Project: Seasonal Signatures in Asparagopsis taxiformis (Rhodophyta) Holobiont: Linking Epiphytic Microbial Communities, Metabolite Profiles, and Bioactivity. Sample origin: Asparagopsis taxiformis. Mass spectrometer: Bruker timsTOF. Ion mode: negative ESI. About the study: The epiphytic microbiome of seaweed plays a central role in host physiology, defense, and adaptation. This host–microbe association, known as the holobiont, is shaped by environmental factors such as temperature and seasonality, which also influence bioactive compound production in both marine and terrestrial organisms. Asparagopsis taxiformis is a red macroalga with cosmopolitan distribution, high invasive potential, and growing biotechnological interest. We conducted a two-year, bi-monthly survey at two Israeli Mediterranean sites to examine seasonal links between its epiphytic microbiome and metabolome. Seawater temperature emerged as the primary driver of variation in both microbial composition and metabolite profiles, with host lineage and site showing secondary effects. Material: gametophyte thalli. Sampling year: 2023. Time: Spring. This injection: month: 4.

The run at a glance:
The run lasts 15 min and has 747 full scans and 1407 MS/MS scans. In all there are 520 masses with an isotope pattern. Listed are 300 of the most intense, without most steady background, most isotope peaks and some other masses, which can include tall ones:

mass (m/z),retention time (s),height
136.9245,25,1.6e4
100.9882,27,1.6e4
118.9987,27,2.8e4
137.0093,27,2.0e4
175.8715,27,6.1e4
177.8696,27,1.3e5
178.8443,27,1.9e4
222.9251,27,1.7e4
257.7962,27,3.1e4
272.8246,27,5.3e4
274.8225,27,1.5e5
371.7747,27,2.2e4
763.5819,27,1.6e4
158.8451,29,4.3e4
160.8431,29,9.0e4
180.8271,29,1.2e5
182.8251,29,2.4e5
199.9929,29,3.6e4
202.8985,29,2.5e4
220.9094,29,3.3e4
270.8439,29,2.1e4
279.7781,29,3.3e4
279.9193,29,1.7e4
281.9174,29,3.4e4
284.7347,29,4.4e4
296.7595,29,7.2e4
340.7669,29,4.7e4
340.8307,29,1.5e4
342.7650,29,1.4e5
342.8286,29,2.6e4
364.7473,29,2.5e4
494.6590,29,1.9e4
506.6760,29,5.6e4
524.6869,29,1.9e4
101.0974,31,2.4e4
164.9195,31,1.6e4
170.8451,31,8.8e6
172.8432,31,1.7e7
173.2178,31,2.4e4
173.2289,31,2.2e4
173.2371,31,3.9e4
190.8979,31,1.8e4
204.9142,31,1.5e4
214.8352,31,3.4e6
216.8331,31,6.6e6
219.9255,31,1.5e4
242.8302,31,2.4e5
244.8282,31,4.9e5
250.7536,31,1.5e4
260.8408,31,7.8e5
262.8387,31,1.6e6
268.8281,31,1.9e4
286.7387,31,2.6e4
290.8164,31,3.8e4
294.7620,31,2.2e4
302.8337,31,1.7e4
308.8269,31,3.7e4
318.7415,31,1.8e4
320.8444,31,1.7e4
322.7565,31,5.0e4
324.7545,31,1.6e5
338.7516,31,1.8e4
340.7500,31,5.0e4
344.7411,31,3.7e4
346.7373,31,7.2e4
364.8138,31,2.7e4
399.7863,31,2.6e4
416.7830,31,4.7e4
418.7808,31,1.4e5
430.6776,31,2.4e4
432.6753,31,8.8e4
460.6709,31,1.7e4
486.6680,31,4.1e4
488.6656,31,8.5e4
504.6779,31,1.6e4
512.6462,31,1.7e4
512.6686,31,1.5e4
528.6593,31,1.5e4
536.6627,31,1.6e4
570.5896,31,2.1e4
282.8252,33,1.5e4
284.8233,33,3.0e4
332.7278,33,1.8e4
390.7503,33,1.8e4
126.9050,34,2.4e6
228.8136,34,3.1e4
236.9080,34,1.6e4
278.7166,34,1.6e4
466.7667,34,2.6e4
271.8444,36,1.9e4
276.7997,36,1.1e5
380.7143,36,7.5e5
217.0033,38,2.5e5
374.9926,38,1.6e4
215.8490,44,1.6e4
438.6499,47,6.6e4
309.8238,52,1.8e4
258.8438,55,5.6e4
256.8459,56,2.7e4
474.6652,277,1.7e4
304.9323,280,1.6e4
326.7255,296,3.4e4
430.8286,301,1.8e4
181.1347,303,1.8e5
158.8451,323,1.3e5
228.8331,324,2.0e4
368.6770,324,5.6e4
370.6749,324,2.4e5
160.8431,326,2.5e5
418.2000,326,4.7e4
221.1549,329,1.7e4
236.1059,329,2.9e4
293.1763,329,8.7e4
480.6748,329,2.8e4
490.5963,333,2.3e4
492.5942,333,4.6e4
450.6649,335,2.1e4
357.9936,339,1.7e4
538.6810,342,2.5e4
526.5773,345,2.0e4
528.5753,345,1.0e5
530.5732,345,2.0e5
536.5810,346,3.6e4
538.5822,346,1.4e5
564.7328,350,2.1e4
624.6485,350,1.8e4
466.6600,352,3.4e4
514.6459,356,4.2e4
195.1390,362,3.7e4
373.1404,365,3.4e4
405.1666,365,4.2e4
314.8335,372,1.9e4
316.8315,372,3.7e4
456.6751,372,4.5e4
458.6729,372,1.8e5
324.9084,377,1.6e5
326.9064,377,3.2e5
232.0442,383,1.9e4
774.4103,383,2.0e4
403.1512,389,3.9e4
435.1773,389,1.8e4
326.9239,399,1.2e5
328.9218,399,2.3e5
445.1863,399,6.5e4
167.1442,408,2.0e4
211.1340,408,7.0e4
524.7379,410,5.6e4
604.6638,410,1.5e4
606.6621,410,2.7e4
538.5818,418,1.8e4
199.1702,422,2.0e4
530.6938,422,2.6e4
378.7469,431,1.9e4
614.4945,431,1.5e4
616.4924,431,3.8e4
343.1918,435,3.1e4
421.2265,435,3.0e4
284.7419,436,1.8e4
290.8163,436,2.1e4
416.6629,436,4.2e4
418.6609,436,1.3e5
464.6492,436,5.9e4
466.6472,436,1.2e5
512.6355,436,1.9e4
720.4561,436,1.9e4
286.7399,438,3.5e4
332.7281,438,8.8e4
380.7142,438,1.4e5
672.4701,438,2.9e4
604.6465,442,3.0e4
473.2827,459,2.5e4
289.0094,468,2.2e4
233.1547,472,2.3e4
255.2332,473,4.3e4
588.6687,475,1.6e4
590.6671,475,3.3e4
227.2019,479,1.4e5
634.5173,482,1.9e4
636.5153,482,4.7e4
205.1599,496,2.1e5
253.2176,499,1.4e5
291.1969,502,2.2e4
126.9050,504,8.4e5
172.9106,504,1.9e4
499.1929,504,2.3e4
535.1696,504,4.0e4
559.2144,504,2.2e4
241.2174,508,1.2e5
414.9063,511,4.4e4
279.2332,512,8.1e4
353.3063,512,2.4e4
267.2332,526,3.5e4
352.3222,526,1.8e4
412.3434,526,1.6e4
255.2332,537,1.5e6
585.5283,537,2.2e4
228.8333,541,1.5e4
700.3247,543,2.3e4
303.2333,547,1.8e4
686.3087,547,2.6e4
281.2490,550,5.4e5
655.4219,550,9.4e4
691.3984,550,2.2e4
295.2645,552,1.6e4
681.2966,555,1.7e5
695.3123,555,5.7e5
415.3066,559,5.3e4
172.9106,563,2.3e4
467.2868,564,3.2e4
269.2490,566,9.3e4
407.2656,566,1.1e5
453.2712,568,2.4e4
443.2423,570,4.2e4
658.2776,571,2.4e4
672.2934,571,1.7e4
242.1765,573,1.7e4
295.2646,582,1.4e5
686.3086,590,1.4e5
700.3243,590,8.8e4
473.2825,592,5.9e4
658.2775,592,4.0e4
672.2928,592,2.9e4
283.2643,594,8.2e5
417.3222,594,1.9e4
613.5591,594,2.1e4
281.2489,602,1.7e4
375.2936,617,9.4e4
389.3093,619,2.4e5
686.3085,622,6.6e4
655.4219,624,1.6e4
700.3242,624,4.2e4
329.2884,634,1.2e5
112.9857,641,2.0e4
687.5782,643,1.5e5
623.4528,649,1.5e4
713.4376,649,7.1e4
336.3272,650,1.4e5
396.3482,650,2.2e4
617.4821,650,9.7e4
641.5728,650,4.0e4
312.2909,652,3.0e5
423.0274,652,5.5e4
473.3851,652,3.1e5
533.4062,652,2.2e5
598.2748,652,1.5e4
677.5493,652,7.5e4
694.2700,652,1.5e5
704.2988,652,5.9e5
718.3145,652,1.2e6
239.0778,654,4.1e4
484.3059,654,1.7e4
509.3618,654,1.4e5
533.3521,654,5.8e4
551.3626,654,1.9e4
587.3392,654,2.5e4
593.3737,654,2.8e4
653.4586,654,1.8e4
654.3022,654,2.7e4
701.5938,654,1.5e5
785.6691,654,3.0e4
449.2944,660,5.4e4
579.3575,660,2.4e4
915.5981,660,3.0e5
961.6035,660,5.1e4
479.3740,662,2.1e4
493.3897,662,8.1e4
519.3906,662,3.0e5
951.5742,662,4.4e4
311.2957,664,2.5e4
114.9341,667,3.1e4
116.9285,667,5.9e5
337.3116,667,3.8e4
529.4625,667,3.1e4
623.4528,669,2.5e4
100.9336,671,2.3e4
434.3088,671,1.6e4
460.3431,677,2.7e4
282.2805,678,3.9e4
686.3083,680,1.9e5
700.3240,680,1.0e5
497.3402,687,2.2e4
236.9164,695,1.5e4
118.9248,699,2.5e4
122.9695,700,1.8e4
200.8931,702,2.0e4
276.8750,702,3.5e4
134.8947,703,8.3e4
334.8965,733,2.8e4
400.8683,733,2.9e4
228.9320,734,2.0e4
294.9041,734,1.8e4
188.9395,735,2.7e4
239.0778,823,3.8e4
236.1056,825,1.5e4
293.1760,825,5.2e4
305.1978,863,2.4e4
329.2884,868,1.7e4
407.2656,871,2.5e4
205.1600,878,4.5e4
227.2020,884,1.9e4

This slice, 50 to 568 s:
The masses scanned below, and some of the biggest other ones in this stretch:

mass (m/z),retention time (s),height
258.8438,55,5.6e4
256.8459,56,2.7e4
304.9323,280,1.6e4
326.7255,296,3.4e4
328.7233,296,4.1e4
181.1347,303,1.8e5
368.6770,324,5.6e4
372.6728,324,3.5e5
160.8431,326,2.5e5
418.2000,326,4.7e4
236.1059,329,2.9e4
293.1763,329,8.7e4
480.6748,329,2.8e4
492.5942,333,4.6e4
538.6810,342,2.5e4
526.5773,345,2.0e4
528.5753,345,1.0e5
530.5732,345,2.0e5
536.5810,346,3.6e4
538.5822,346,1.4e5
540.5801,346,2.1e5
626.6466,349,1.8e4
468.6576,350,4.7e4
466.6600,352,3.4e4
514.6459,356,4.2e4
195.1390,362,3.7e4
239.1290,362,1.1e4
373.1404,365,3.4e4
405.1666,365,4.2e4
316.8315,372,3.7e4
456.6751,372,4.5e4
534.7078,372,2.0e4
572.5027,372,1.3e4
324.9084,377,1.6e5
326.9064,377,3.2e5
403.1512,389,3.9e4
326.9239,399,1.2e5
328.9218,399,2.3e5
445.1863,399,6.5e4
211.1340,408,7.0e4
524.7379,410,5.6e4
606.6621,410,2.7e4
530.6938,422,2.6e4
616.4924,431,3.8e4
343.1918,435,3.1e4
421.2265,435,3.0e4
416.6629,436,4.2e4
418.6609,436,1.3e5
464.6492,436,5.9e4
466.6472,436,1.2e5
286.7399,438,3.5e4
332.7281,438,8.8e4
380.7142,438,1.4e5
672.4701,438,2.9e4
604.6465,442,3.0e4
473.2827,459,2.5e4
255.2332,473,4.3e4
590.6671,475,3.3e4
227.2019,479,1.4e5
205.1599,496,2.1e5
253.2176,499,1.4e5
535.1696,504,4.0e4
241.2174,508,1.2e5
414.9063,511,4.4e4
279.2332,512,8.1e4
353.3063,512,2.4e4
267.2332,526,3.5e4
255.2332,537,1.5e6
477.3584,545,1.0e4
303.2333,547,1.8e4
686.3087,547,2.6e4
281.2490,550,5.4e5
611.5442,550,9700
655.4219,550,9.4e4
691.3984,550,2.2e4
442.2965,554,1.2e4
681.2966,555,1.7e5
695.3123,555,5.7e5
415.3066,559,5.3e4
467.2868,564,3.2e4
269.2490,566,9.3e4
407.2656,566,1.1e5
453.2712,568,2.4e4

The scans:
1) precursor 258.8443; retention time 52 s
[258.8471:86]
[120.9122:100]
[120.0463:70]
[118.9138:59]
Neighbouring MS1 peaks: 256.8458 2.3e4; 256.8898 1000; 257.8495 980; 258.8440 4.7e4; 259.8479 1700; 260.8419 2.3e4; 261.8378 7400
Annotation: Reads as inorganic or metal-containing ion. A better scan would help confirm this.

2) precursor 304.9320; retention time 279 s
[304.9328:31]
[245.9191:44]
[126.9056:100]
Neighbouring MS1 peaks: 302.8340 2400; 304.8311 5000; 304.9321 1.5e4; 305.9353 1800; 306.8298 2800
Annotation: Reads as inorganic or metal-containing ion.

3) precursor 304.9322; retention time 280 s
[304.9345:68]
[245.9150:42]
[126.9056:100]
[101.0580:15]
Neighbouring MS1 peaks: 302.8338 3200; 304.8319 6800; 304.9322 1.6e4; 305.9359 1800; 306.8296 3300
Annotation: Reads as inorganic or metal-containing ion.

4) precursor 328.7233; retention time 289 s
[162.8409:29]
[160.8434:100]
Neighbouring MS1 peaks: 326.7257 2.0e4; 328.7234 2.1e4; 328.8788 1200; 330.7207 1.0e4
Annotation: Reads as inorganic or metal-containing ion. A better scan would help confirm this.

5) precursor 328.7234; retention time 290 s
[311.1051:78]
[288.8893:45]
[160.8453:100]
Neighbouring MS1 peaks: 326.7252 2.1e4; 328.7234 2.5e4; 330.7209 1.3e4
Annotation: Reads as inorganic or metal-containing ion. A better scan would help confirm this.

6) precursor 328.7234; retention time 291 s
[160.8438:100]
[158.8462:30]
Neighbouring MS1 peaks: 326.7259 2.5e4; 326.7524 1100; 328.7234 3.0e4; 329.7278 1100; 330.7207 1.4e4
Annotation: Reads as inorganic or metal-containing ion. A better scan would help confirm this.

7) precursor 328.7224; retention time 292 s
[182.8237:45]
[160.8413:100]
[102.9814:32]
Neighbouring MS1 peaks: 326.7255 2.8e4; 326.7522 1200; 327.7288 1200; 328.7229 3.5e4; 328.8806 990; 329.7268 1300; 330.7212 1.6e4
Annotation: Reads as inorganic or metal-containing ion. A better scan would help confirm this.

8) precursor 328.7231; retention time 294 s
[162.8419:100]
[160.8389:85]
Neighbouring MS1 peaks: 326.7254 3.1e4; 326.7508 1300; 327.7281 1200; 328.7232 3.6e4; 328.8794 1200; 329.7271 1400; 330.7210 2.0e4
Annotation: Reads as inorganic or metal-containing ion. A better scan would help confirm this.

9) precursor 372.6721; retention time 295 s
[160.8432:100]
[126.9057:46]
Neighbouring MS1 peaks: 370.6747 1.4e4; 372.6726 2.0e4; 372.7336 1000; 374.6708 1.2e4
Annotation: Reads as inorganic or metal-containing ion. A better scan would help confirm this.

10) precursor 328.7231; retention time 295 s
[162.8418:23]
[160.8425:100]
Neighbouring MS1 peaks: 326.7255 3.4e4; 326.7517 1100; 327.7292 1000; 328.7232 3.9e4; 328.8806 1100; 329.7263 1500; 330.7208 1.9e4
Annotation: Reads as inorganic or metal-containing ion. A better scan would help confirm this.

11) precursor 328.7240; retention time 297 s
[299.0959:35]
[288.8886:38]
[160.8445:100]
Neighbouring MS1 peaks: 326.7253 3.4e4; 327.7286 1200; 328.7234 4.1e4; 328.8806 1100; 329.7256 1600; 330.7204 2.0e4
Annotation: Reads as inorganic or metal-containing ion. A better scan would help confirm this.

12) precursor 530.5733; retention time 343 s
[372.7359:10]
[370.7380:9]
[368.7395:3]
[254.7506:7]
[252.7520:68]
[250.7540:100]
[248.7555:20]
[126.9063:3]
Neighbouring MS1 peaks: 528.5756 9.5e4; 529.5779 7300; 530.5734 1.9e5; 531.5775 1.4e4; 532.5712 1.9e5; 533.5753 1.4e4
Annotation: Reads as inorganic or metal-containing ion.

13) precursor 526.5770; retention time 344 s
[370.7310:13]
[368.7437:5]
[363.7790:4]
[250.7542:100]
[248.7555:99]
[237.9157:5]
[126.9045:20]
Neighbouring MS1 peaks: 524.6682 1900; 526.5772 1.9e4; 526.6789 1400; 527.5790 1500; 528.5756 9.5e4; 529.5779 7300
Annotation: Reads as inorganic or metal-containing ion.

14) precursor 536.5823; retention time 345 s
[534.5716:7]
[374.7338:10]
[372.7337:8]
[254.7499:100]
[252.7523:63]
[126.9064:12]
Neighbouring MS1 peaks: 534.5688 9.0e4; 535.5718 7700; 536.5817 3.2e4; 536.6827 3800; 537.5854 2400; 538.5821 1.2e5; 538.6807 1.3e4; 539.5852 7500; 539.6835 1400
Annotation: Reads as inorganic or metal-containing ion.

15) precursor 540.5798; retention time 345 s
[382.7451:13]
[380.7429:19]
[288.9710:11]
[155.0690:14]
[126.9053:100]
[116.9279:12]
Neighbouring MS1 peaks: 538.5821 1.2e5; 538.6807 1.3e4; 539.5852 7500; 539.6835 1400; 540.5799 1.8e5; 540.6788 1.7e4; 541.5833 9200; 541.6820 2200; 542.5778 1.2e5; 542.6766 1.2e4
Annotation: Reads as inorganic or metal-containing ion. A better scan would help confirm this.

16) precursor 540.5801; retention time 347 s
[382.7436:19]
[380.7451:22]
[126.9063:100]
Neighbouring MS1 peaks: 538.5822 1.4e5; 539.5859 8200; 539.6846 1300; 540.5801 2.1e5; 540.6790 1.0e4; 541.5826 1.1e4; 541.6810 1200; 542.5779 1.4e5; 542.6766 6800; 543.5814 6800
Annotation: Reads as inorganic or metal-containing ion. A better scan would help confirm this.

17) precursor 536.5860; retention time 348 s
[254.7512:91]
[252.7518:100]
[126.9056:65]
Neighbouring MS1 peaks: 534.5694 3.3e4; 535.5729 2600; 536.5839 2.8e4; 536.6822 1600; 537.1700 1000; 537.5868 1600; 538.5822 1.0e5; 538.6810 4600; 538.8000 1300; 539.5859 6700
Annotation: Reads as inorganic or metal-containing ion.

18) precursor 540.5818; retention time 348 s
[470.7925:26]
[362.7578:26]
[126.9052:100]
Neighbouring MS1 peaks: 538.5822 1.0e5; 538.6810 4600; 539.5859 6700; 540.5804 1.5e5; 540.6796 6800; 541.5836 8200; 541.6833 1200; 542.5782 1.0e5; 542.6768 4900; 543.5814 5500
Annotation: Reads as inorganic or metal-containing ion. A better scan would help confirm this.

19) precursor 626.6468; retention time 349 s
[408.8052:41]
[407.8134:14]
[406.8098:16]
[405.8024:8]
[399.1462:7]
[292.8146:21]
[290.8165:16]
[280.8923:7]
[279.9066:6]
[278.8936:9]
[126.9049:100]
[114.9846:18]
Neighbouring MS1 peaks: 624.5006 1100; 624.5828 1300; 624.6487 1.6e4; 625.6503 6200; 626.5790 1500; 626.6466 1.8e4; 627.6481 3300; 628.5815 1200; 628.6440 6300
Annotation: Reads as inorganic or metal-containing ion.

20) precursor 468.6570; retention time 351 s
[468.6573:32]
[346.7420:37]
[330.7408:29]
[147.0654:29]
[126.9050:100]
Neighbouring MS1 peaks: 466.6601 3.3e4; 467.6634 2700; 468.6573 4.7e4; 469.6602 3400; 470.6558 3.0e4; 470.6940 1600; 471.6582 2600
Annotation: Reads as inorganic or metal-containing ion. A better scan would help confirm this.

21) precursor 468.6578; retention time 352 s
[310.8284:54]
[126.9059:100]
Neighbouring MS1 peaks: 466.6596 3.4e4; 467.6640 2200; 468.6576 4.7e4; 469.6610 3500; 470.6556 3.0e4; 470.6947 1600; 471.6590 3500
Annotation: Reads as inorganic or metal-containing ion. A better scan would help confirm this.

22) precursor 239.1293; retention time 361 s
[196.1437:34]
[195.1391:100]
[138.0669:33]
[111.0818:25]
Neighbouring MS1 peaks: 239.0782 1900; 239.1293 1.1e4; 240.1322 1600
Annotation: C13H19O4-; most likely C13H20O4 as [M-H]-. No structure assigned.
Chance of each structure for C13H20O4 [M-H]-:
2-oxo-8-propan-2-yl-1-oxaspiro[4.5]decane-3-carboxylic acid, CC(C)C1CCC2(CC1)CC(C(=O)O)C(=O)O2 0.06
Deoxysporothric acid, C=C(C(=O)O)C1CC(CCCCCC)OC1=O 0.05
other 0.89
Peak assignments:
111.0818 = C7H11O-
195.1391 = C12H19O2-

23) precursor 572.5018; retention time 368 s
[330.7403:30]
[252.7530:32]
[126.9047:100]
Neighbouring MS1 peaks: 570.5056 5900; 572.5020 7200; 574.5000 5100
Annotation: Reads as inorganic or metal-containing ion. A better scan would help confirm this.

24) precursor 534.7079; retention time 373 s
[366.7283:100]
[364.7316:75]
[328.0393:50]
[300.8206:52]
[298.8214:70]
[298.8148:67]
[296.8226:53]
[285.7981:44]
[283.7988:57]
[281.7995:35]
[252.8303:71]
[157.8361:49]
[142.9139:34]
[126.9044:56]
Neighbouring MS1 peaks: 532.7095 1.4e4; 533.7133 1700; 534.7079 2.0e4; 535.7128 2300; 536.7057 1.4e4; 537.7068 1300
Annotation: Reads as inorganic or metal-containing ion. A better scan would help confirm this.

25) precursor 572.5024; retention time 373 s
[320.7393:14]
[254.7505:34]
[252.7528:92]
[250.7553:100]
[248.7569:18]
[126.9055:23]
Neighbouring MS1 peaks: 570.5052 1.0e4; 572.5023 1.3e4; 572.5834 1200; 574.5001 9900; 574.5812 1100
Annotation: Reads as inorganic or metal-containing ion.

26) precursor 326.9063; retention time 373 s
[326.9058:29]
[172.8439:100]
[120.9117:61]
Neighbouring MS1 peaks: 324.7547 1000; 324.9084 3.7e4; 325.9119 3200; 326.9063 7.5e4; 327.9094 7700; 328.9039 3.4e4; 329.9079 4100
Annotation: Reads as inorganic or metal-containing ion. A better scan would help confirm this.

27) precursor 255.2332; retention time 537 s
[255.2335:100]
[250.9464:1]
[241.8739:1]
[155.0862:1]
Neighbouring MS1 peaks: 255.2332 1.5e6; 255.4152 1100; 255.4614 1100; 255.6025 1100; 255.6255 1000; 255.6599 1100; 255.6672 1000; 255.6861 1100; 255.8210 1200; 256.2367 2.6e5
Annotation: Ion formula C16H31O2-; adduct and structure open.

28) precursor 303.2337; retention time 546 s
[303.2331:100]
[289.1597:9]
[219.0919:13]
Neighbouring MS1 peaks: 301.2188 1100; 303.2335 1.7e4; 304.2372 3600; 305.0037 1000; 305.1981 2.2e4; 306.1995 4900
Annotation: Tentative composition C20H31O2-. A better scan would help confirm this.

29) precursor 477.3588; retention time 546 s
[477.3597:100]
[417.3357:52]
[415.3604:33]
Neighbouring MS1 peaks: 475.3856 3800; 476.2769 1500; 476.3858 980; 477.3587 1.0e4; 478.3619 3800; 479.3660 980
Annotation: Ion formula C29H49O5-; adduct and structure open.

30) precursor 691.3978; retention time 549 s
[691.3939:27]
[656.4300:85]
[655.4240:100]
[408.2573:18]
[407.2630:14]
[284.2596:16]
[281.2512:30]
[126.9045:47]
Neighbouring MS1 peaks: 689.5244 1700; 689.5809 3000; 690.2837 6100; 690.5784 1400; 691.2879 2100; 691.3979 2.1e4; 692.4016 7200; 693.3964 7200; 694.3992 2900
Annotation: [M+Cl]- of C39H60O8; best candidate, uncertain: CC(C)(C)c1cc(CCC(=O)OCC(CO)(CO)COC(=O)CCc2cc(C(C)(C)C)c(O)c(C(C)(C)C)c2)cc(C(C)(C)C)c1O. Another ion of the same compound would help confirm this.
Peak assignments:
655.4240 = C39H59O8-
656.4300 = C39H60O8-•
691.3939 = C39H60ClO8- precursor

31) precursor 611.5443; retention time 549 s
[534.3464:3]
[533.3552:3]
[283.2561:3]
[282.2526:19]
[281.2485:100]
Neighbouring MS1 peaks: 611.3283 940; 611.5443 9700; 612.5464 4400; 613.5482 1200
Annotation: Tentative formulas, best first: C38H75O3S- 0.08. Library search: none.

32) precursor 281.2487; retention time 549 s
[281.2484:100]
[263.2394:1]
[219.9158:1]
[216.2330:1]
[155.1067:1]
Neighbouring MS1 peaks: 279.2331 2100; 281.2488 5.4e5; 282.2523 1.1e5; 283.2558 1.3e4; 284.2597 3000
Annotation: Ion formula C18H33O2-; adduct and structure open.

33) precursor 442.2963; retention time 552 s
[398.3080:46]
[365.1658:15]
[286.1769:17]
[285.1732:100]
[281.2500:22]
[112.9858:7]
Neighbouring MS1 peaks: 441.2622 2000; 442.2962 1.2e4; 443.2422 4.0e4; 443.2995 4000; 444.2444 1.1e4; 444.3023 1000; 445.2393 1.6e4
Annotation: Tentative formulas, best first: C27H40NO4- 0.66. The first would be C27H41NO4 as [M-H]-. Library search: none.

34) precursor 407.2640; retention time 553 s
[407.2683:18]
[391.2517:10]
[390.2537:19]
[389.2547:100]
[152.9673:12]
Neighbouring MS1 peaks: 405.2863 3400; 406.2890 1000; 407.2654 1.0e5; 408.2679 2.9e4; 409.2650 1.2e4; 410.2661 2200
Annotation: Ion formula C20H39O8-; adduct and structure open. A better scan would help confirm this.
Peak assignments:
389.2547 = C20H37O7-
407.2683 = C20H39O8- precursor

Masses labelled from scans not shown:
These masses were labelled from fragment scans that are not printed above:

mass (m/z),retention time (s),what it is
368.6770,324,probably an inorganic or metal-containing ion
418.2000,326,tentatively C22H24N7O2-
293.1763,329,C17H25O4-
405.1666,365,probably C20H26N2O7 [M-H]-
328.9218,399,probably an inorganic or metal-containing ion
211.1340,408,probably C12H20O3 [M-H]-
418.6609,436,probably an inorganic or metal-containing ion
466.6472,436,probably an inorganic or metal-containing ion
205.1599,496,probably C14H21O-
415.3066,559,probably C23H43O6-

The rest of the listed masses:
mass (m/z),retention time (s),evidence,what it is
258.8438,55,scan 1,probably an inorganic or metal-containing ion
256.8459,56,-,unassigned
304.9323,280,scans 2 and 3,probably an inorganic or metal-containing ion
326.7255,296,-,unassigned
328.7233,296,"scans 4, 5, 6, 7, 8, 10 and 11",probably an inorganic or metal-containing ion
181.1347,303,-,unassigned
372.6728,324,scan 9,probably an inorganic or metal-containing ion
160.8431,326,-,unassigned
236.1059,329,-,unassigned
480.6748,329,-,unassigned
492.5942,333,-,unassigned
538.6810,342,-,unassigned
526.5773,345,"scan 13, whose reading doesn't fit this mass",unassigned
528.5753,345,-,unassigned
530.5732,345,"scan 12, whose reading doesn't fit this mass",unassigned
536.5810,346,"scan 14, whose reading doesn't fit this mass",unassigned
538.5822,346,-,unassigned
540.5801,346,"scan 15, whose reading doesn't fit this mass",unassigned
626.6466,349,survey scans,probably an isotope peak of 624.6485
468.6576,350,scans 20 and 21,probably an inorganic or metal-containing ion
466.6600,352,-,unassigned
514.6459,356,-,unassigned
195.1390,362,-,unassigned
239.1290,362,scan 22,probably C13H20O4 [M-H]-
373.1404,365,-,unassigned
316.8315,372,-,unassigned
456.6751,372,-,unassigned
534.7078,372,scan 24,probably an inorganic or metal-containing ion
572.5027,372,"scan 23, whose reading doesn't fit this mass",unassigned
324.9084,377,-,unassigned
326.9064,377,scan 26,probably an inorganic or metal-containing ion
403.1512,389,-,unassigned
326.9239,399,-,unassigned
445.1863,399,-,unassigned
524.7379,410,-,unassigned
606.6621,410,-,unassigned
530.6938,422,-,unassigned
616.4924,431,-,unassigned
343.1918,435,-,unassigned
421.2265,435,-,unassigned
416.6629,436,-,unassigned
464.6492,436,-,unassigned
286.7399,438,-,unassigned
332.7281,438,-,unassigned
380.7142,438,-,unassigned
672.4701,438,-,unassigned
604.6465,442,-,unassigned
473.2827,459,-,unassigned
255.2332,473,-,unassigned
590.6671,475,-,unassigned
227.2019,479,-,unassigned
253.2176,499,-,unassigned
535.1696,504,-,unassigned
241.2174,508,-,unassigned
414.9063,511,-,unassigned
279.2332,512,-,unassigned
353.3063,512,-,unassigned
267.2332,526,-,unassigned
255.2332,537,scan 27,probably C16H31O2-
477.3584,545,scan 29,probably C29H49O5-
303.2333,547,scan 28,tentatively C20H31O2-
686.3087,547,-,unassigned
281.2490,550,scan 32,probably C18H33O2-
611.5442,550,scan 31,unassigned
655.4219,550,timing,"probably [M-H]- of the molecule that gives 691.3984 (C39H60O8), usually a lab contaminant"
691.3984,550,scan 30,"tentatively CC(C)(C)c1cc(CCC(=O)OCC(CO)(CO)COC(=O)CCc2cc(C(C)(C)C)c(O)c(C(C)(C)C)c2)cc(C(C)(C)C)c1O, C39H60O8 [M+Cl]-, usually a lab contaminant"
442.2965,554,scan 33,unassigned
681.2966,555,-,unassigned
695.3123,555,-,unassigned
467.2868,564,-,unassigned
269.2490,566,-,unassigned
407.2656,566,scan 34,probably C20H39O8-
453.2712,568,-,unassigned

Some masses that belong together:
- At 550 s, 2 masses probably come from one molecule, tentatively CC(C)(C)c1cc(CCC(=O)OCC(CO)(CO)COC(=O)CCc2cc(C(C)(C)C)c(O)c(C(C)(C)C)c2)cc(C(C)(C)C)c1O (C39H60O8), usually a lab contaminant: 691.3984 [M+Cl]- and 655.4219 [M-H]-.